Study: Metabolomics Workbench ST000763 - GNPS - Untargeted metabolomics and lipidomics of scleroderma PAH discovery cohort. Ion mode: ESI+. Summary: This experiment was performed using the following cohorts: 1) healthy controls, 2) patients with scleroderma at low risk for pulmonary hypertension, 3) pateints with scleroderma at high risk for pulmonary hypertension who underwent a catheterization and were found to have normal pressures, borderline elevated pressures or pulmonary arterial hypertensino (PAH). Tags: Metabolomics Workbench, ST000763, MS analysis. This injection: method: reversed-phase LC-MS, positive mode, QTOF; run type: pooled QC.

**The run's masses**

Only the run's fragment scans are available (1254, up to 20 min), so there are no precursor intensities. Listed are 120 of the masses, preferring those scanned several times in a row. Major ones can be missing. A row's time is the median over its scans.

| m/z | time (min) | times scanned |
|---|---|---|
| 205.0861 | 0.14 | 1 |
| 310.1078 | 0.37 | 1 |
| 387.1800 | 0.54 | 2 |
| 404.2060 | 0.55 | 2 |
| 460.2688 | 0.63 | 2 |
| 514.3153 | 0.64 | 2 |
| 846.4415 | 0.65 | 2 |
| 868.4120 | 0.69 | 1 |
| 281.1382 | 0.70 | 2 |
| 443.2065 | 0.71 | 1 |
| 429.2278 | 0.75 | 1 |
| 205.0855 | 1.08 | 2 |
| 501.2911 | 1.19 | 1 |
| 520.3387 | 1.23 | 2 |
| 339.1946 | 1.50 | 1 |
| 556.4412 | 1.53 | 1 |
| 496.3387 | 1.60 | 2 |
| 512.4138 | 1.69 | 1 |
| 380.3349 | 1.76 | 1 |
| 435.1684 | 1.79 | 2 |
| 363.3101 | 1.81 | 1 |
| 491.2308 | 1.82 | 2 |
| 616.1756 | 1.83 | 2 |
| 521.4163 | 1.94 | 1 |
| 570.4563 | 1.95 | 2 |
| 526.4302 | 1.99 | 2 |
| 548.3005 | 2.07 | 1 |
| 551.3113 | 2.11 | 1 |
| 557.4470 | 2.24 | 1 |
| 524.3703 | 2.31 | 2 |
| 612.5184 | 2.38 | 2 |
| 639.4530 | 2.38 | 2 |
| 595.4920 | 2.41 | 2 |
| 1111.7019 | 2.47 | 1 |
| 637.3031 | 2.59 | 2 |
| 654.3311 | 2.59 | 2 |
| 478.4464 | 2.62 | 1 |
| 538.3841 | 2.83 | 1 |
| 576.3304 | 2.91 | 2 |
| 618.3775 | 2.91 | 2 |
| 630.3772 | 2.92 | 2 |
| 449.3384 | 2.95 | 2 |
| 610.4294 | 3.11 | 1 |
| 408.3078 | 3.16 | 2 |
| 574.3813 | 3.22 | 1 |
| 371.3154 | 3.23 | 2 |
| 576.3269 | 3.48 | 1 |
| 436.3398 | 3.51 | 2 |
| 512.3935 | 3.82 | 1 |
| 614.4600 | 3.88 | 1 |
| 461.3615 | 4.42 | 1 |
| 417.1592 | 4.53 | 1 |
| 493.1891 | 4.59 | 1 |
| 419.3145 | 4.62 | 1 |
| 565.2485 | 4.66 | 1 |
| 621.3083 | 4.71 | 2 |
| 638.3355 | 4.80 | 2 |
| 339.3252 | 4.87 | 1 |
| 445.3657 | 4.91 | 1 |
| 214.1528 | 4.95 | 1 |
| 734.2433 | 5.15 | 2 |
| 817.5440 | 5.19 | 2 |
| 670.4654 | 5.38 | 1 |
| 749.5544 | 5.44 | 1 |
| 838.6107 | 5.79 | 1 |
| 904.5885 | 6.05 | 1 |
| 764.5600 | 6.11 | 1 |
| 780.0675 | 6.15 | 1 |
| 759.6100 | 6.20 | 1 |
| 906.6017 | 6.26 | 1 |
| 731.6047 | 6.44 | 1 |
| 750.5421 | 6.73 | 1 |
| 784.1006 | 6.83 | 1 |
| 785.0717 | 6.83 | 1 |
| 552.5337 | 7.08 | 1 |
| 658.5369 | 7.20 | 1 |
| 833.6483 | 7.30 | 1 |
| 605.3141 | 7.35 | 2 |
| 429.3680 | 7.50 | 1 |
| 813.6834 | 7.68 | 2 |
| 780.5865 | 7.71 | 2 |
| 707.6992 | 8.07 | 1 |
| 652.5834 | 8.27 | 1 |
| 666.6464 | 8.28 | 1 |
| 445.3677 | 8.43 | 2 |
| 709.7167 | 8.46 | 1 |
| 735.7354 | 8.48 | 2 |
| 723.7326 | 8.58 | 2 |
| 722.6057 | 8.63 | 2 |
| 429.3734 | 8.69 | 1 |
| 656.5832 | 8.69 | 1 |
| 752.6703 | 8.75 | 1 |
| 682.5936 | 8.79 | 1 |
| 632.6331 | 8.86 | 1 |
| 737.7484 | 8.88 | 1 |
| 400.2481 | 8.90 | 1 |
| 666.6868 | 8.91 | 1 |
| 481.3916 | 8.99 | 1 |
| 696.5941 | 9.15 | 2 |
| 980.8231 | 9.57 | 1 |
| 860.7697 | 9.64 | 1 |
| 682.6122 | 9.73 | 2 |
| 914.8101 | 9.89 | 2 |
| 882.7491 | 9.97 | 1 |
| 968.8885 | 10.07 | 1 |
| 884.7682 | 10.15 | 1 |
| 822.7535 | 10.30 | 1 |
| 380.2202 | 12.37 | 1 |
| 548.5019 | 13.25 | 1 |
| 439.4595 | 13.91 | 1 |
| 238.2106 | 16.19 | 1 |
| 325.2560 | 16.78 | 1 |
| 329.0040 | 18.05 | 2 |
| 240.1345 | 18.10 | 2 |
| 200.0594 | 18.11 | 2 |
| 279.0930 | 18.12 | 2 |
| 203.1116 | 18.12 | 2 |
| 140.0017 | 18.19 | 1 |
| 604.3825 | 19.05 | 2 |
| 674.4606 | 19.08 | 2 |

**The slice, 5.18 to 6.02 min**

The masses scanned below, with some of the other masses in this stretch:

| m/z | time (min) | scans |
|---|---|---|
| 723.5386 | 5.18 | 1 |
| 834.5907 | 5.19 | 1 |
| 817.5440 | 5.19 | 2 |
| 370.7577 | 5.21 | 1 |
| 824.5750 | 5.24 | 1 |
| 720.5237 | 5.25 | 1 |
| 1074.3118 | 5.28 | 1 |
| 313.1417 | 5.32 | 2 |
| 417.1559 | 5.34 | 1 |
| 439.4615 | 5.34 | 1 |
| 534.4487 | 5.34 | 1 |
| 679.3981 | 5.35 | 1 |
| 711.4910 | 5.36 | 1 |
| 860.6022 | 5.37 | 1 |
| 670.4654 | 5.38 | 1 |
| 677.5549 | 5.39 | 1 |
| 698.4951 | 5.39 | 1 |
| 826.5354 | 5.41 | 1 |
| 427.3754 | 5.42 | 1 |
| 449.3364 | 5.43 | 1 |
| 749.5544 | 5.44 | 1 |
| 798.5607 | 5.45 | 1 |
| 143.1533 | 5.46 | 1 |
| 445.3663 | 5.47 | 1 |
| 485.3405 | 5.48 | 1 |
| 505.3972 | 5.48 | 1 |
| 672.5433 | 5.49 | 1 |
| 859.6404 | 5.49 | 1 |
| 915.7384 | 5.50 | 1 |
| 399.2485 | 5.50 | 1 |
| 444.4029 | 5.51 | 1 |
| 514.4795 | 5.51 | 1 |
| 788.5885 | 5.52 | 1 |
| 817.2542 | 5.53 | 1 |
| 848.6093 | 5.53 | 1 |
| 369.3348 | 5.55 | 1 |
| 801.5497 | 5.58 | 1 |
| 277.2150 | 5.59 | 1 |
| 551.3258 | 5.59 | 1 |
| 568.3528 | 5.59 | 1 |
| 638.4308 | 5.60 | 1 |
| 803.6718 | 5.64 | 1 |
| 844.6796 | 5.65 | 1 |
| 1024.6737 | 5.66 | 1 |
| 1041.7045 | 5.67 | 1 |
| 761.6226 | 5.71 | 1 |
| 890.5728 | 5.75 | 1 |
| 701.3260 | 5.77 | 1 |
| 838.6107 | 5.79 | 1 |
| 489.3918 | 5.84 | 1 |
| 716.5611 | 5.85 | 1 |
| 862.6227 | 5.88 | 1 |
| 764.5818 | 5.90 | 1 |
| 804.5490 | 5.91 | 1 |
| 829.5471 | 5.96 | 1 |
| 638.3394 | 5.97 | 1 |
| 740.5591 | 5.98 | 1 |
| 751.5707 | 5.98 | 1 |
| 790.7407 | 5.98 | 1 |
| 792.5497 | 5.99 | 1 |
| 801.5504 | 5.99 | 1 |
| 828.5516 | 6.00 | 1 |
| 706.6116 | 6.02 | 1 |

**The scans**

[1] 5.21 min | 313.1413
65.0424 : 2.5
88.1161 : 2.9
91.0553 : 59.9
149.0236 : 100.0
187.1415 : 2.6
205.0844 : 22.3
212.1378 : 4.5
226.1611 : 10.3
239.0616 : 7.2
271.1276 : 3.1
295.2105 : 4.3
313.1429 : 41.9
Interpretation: [M+H]+ of C19H20O4; a weak lead is Benzyl butyl phthalate, CCCCOC(=O)c1ccccc1C(=O)OCc1ccccc1 or something close to it. This scan alone may not settle the call. Estimated probability 0.56.
Fragment ions: 91.0553 C7H7+ | 149.0236 C8H5O3+ | 313.1429 precursor

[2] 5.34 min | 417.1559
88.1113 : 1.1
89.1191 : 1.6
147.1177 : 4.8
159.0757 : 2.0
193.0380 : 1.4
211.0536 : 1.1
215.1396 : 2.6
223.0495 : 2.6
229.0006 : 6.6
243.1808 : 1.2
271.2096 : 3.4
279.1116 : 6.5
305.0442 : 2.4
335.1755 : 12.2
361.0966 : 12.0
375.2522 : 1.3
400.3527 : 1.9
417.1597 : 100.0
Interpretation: Small ions: 147.1177 C11H15+, 88.1113 C5H14N+. Formula candidates: C21H26N2O5P+, score 0.16. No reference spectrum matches.

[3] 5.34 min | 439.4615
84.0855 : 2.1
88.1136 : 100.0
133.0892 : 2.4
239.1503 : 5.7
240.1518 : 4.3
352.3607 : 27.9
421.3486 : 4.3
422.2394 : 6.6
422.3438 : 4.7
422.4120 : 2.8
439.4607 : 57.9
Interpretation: The ion is C28H59N2O+. This scan alone may not settle the call.

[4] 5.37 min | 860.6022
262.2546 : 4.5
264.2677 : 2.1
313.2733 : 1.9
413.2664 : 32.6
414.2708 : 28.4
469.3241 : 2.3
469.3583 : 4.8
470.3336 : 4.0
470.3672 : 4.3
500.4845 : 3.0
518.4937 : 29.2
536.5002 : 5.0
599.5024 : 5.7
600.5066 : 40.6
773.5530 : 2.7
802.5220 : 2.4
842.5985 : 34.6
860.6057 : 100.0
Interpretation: The ion is C46H86NO13+. Estimated probability 0.98. Likely class: Sphingolipids.
Fragment ions: 262.2546 C18H32N+ | 264.2677 C18H34N+ | 313.2733 C19H37O3+ | 414.2708 C18H40NO9+ | 469.3583 C30H47NO3+• | 470.3336 C22H48NO9+ | 500.4845 C34H62NO+ | 518.4937 C34H64NO2+ | 842.5985 C46H84NO12+ (H2O lost) | 860.6057 precursor

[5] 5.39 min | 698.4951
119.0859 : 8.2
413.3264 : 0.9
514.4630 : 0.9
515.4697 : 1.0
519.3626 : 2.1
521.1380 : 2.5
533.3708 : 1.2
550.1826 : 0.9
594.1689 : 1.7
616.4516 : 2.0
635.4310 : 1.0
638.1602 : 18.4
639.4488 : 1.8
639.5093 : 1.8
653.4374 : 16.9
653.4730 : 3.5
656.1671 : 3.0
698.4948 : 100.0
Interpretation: Mass differences fit C2H7N to 653.4374. Small ions: 119.0859 C9H11+. Formula: undetermined. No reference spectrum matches.

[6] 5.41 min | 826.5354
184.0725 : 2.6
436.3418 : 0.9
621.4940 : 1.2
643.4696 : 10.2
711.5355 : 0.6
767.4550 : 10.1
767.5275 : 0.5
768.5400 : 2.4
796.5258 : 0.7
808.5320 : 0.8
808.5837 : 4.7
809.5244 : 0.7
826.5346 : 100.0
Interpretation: C46H78NNaO8P+; most likely C46H78NO8P as [M+Na]+. No structure assigned.

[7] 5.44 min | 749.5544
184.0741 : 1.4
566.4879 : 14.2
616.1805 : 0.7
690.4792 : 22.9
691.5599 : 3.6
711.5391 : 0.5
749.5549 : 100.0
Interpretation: The ion is C41H79N2NaO6P+.

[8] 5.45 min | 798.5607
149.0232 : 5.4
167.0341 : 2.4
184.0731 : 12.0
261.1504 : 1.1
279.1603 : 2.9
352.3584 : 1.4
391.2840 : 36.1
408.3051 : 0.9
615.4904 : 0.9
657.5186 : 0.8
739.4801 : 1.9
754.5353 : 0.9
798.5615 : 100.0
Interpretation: Tentatively the lipid PC 36:4;O (C44H80NO9P, [M+H]+). This scan alone may not settle the call. Estimated probability 0.69.
Fragment ions: 149.0232 C8H5O3+ | 167.0341 C8H7O4+ | 184.0731 C5H15NO4P+ | 279.1603 C16H23O4+ | 391.2840 C24H39O4+ | 798.5615 precursor

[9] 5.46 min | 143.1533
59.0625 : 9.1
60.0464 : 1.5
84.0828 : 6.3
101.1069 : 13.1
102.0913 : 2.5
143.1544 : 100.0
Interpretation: C8H19N2+; most likely C8H18N2 as [M+H]+. No structure assigned.

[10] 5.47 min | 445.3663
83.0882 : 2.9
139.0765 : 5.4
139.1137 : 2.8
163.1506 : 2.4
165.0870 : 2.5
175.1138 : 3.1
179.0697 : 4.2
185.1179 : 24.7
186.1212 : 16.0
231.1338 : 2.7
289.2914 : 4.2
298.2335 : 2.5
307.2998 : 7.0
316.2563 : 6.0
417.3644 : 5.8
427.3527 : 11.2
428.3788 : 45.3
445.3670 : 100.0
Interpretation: Tentative composition C29H49O3+. This scan alone may not settle the call.

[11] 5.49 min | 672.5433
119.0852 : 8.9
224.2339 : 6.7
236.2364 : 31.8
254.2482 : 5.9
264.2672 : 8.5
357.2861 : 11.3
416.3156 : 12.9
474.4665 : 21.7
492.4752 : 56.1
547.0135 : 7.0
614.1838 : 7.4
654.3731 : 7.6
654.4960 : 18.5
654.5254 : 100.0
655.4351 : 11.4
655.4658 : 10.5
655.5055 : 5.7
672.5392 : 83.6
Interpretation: The ion is C38H74NO8+.

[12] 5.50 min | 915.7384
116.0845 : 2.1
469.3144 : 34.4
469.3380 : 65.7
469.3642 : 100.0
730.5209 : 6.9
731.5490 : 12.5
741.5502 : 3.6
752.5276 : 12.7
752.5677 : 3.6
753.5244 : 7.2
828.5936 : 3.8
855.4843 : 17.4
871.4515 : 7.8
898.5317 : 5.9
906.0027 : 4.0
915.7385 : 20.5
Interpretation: Tentative composition C58H100NaO6+. This scan alone may not settle the call.

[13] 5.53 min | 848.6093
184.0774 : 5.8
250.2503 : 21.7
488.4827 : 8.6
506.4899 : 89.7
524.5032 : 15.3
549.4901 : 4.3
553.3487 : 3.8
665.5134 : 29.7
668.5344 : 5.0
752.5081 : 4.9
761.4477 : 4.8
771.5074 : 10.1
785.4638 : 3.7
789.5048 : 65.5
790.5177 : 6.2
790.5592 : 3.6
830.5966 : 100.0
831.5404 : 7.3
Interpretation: The ion is C45H86NO13+. This scan alone may not settle the call.

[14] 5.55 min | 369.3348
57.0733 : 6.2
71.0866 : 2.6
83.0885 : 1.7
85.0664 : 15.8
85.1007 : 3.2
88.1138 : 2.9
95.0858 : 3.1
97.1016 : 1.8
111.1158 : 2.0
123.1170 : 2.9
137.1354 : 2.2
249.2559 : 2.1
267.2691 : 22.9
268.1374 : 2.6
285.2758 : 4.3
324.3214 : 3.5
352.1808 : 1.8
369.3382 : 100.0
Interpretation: Tentative composition C23H45O3+. This scan alone may not settle the call.

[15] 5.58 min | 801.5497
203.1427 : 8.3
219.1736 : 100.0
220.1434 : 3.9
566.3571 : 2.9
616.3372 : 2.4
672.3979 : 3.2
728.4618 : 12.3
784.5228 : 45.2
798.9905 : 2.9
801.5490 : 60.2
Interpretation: Tentatively Irganox 3114, CC(C)(C)c1cc(Cn2c(=O)n(Cc3cc(C(C)(C)C)c(O)c(C(C)(C)C)c3)c(=O)n(Cc3cc(C(C)(C)C)c(O)c(C(C)(C)C)c3)c2=O)cc(C(C)(C)C)c1O (C48H69N3O6, [M+NH4]+). Estimated probability 0.66. Likely class: Benzene and substituted derivatives.
Fragment ions: 203.1427 C14H19O+ | 728.4618 C44H62N3O6+ (C4H11N lost) | 784.5228 C48H70N3O6+ (NH3 lost) | 801.5490 precursor
Ranked candidates for C48H69N3O6 [M+NH4]+: Irganox 3114, CC(C)(C)c1cc(Cn2c(=O)n(Cc3cc(C(C)(C)C)c(O)c(C(C)(C)C)c3)c(=O)n(Cc3cc(C(C)(C)C)c(O)c(C(C)(C)C)c3)c2=O)cc(C(C)(C)C)c1O 66% | not listed 34%

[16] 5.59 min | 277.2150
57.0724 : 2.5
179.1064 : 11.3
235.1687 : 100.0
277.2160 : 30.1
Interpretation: C18H29O2+; most likely C18H28O2 as [M+H]+. No structure assigned. Estimated probability 0.97.
Fragment ions: 179.1064 C11H15O2+ (C7H14 lost) | 235.1687 C15H23O2+ (C3H6 lost) | 277.2160 precursor

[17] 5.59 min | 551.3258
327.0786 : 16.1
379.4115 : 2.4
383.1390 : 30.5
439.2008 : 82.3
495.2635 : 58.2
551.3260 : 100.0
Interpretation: Tentative composition C34H48O4P+. This ion alone may not settle the call.

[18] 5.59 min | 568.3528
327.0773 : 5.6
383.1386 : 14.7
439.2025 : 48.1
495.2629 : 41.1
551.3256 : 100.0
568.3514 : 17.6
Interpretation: Tentative composition C34H51NO4P+. This ion alone may not settle the call.

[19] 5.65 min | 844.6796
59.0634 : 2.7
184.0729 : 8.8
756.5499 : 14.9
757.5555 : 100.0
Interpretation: Tentative composition C48H95NO8P+.

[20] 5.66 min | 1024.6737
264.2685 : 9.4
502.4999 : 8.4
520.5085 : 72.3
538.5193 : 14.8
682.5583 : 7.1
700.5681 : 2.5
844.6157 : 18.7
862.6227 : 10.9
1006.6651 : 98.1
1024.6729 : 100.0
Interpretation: C52H98NO18+; most likely C52H97NO18 as [M+H]+. No structure assigned. Estimated probability 0.99. Likely class: Sphingolipids.
Fragment ions: 264.2685 C18H34N+ | 502.4999 C34H64NO+ | 844.6157 C46H86NO12+ | 862.6227 C46H88NO13+ | 1006.6651 C52H96NO17+ (H2O lost) | 1024.6729 precursor
Ranked candidates for C52H97NO18 [M+H]+: CCCCCCCCCCCCCC=CC(O)C(COC1OC(CO)C(OC2OC(CO)C(OC3OC(CO)C(O)C(O)C3O)C(O)C2O)C(O)C1O)NC(=O)CCCCCCCCCCCCCCC 27% | iGb3Cer d18:1/16:0, CCCCCCCCCCCCCC=CC(O)C(COC1OC(CO)C(OC2OC(CO)C(O)C(OC3OC(CO)C(O)C(O)C3O)C2O)C(O)C1O)NC(=O)CCCCCCCCCCCCCCC 7% | CCCCCCCCCCCCCC=CC(O)C(COC1OC(COC2OC(COC3OC(CO)C(O)C(O)C3O)C(O)C(O)C2O)C(O)C(O)C1O)NC(=O)CCCCCCCCCCCCCCC 4% | not listed 62%

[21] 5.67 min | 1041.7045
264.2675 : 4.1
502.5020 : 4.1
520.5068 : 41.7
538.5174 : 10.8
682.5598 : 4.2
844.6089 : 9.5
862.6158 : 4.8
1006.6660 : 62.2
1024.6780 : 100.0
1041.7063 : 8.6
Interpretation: C52H101N2O18+; most likely C52H97NO18 as [M+NH4]+. No structure assigned. Estimated probability 0.98.
Fragment ions: 264.2675 C18H34N+ | 502.5020 C34H64NO+ | 682.5598 C40H76NO7+ | 1006.6660 C52H96NO17+ (H2O + NH3 lost) | 1024.6780 C52H98NO18+ (NH3 lost) | 1041.7063 precursor

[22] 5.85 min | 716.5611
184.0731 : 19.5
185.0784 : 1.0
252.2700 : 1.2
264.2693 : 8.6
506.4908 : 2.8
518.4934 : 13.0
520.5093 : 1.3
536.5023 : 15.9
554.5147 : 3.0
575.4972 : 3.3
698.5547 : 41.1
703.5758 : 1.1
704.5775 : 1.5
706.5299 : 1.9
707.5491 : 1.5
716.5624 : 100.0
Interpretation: Mass differences fit H2O to 698.5547, C6H12O6 to 536.5023. Formula: undetermined. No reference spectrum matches.

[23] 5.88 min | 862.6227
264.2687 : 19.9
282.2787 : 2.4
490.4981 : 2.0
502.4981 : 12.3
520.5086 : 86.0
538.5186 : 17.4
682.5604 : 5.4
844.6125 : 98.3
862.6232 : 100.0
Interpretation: Tentatively the lipid Hex2Cer 34:1;O2 (C46H87NO13, [M+H]+). Estimated probability 0.67.
Fragment ions: 264.2687 C18H34N+ | 502.4981 C34H64NO+ | 520.5086 C34H66NO2+ | 538.5186 C34H68NO3+ | 682.5604 C40H76NO7+ | 844.6125 C46H86NO12+ (H2O lost) | 862.6232 precursor

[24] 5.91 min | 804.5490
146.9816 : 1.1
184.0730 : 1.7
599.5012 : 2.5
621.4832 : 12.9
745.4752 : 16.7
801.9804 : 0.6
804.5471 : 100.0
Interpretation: Mass differences fit C3H9N to 745.4752. Formula: undetermined. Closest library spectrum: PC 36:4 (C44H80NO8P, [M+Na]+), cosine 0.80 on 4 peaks; too weak to name it.

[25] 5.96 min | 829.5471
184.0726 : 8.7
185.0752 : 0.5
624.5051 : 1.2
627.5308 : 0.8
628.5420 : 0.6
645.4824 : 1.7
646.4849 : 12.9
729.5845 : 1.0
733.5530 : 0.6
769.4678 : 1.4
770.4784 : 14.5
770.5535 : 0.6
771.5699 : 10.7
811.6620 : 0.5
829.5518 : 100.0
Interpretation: Tentative composition C47H78N2O8P+. This ion alone may not settle the call. Estimated probability 0.58.
Fragment ions: 184.0726 C5H15NO4P+ | 770.4784 C44H69NO8P+ (C3H9N lost) | 829.5518 precursor

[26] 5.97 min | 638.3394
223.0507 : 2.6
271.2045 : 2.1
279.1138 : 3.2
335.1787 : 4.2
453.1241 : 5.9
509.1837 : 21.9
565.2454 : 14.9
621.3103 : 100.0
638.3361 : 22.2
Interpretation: Tentative composition C33H54NO7P2+. Estimated probability 0.59.
Fragment ions: 453.1241 C21H27O7P2+ | 509.1837 C25H35O7P2+ | 621.3103 C33H51O7P2+ (NH3 lost) | 638.3361 precursor
Ranked candidates for C33H50O7P2 [M+NH4]+: CC(C)(C)c1ccc(OP2OCC3(CO2)COP(=O)(Oc2ccc(C(C)(C)C)cc2C(C)(C)C)OC3)c(C(C)(C)C)c1 39% | not listed 61%

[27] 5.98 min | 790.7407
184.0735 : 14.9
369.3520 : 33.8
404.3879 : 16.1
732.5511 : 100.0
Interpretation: Tentative composition C54H96NO2+. Much of the strong signal is not assigned to this ion.

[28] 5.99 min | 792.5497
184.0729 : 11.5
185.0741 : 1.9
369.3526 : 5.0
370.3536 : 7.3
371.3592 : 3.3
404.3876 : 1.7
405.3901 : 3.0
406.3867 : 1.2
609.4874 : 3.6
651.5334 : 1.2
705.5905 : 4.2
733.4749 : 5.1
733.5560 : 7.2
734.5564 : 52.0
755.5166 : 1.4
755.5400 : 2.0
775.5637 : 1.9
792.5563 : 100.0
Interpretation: Tentative composition C43H80NNaO8P+.

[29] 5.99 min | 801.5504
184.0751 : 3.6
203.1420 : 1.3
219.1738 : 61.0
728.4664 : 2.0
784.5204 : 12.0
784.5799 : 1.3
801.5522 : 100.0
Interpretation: Tentatively Irganox 3114, CC(C)(C)c1cc(Cn2c(=O)n(Cc3cc(C(C)(C)C)c(O)c(C(C)(C)C)c3)c(=O)n(Cc3cc(C(C)(C)C)c(O)c(C(C)(C)C)c3)c2=O)cc(C(C)(C)C)c1O (C48H69N3O6, [M+NH4]+). Estimated probability 0.65.
Fragment ions: 184.0751 C12H10NO+ | 219.1738 C15H23O+ | 801.5522 precursor
Ranked candidates for C48H69N3O6 [M+NH4]+: Irganox 3114, CC(C)(C)c1cc(Cn2c(=O)n(Cc3cc(C(C)(C)C)c(O)c(C(C)(C)C)c3)c(=O)n(Cc3cc(C(C)(C)C)c(O)c(C(C)(C)C)c3)c2=O)cc(C(C)(C)C)c1O 65% | not listed 35%

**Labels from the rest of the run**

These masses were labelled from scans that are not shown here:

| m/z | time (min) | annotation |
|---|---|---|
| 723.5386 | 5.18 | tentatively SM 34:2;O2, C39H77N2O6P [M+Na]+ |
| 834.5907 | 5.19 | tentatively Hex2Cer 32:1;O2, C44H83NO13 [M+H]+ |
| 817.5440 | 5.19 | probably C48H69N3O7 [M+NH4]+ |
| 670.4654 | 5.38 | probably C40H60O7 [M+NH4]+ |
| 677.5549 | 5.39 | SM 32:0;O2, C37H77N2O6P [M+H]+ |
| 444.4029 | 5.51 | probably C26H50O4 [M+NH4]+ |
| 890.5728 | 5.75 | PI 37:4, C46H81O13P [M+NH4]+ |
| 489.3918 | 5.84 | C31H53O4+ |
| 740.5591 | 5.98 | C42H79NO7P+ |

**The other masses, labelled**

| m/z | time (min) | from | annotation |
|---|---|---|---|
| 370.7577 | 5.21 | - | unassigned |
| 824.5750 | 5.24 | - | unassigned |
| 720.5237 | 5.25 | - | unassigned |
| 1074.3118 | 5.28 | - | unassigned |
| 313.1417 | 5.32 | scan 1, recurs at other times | tentatively Benzyl butyl phthalate or an isomer, C19H20O4 [M+H]+, usually a lab contaminant (perhaps background, or a peak's tail) |
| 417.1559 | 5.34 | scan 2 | unassigned |
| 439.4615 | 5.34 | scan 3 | probably C28H59N2O+ |
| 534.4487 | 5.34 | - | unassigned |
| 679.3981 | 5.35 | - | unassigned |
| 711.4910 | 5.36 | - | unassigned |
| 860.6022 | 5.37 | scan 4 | C46H86NO13+ |
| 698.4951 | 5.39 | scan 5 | unassigned |
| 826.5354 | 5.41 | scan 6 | probably C46H78NO8P [M+Na]+ |
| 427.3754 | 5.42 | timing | probably [M+H]+ of the molecule that gives 444.4029 (C26H50O4) |
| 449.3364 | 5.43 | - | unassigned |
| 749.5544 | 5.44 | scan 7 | probably C41H79N2NaO6P+ |
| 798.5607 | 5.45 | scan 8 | tentatively PC 36:4;O, C44H80NO9P [M+H]+ |
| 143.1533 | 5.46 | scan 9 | probably C8H18N2 [M+H]+ |
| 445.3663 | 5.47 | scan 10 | tentatively C29H49O3+ |
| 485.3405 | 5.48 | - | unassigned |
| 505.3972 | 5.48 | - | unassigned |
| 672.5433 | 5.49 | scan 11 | probably C38H74NO8+ |
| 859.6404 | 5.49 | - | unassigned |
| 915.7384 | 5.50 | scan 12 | tentatively C58H100NaO6+ |
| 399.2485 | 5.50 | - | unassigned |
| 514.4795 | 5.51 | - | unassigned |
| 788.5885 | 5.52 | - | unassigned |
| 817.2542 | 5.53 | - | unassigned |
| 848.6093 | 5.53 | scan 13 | probably C45H86NO13+ |
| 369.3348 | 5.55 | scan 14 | tentatively C23H45O3+ |
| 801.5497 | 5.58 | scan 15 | tentatively Irganox 3114, C48H69N3O6 [M+NH4]+, usually a lab contaminant |
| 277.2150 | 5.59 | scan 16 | probably C18H28O2 [M+H]+ |
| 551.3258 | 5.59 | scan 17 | tentatively C34H48O4P+ |
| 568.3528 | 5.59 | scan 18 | tentatively C34H51NO4P+ |
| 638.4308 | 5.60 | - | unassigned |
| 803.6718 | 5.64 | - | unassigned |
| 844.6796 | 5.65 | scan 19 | tentatively C48H95NO8P+ |
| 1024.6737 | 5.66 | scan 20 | probably C52H97NO18 [M+H]+ |
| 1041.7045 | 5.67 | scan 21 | probably C52H97NO18 [M+NH4]+ |
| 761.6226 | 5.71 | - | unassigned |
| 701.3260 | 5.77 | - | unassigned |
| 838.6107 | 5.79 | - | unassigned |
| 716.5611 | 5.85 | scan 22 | unassigned |
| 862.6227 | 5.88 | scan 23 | tentatively Hex2Cer 34:1;O2, C46H87NO13 [M+H]+ |
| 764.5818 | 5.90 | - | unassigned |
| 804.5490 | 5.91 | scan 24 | unassigned |
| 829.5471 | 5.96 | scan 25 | tentatively C47H78N2O8P+ |
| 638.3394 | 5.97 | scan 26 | tentatively C33H54NO7P2+ |
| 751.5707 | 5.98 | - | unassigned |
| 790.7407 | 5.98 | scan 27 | tentatively C54H96NO2+ (the spectrum may be mixed) |
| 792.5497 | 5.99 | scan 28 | tentatively C43H80NNaO8P+ |
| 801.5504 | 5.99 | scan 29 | tentatively Irganox 3114, C48H69N3O6 [M+NH4]+, usually a lab contaminant |
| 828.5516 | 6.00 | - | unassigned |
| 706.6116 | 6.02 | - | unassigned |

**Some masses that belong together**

- At 5.51 min, 2 masses probably come from one molecule, C26H50O4: 444.4029 [M+NH4]+ and 427.3754 [M+H]+.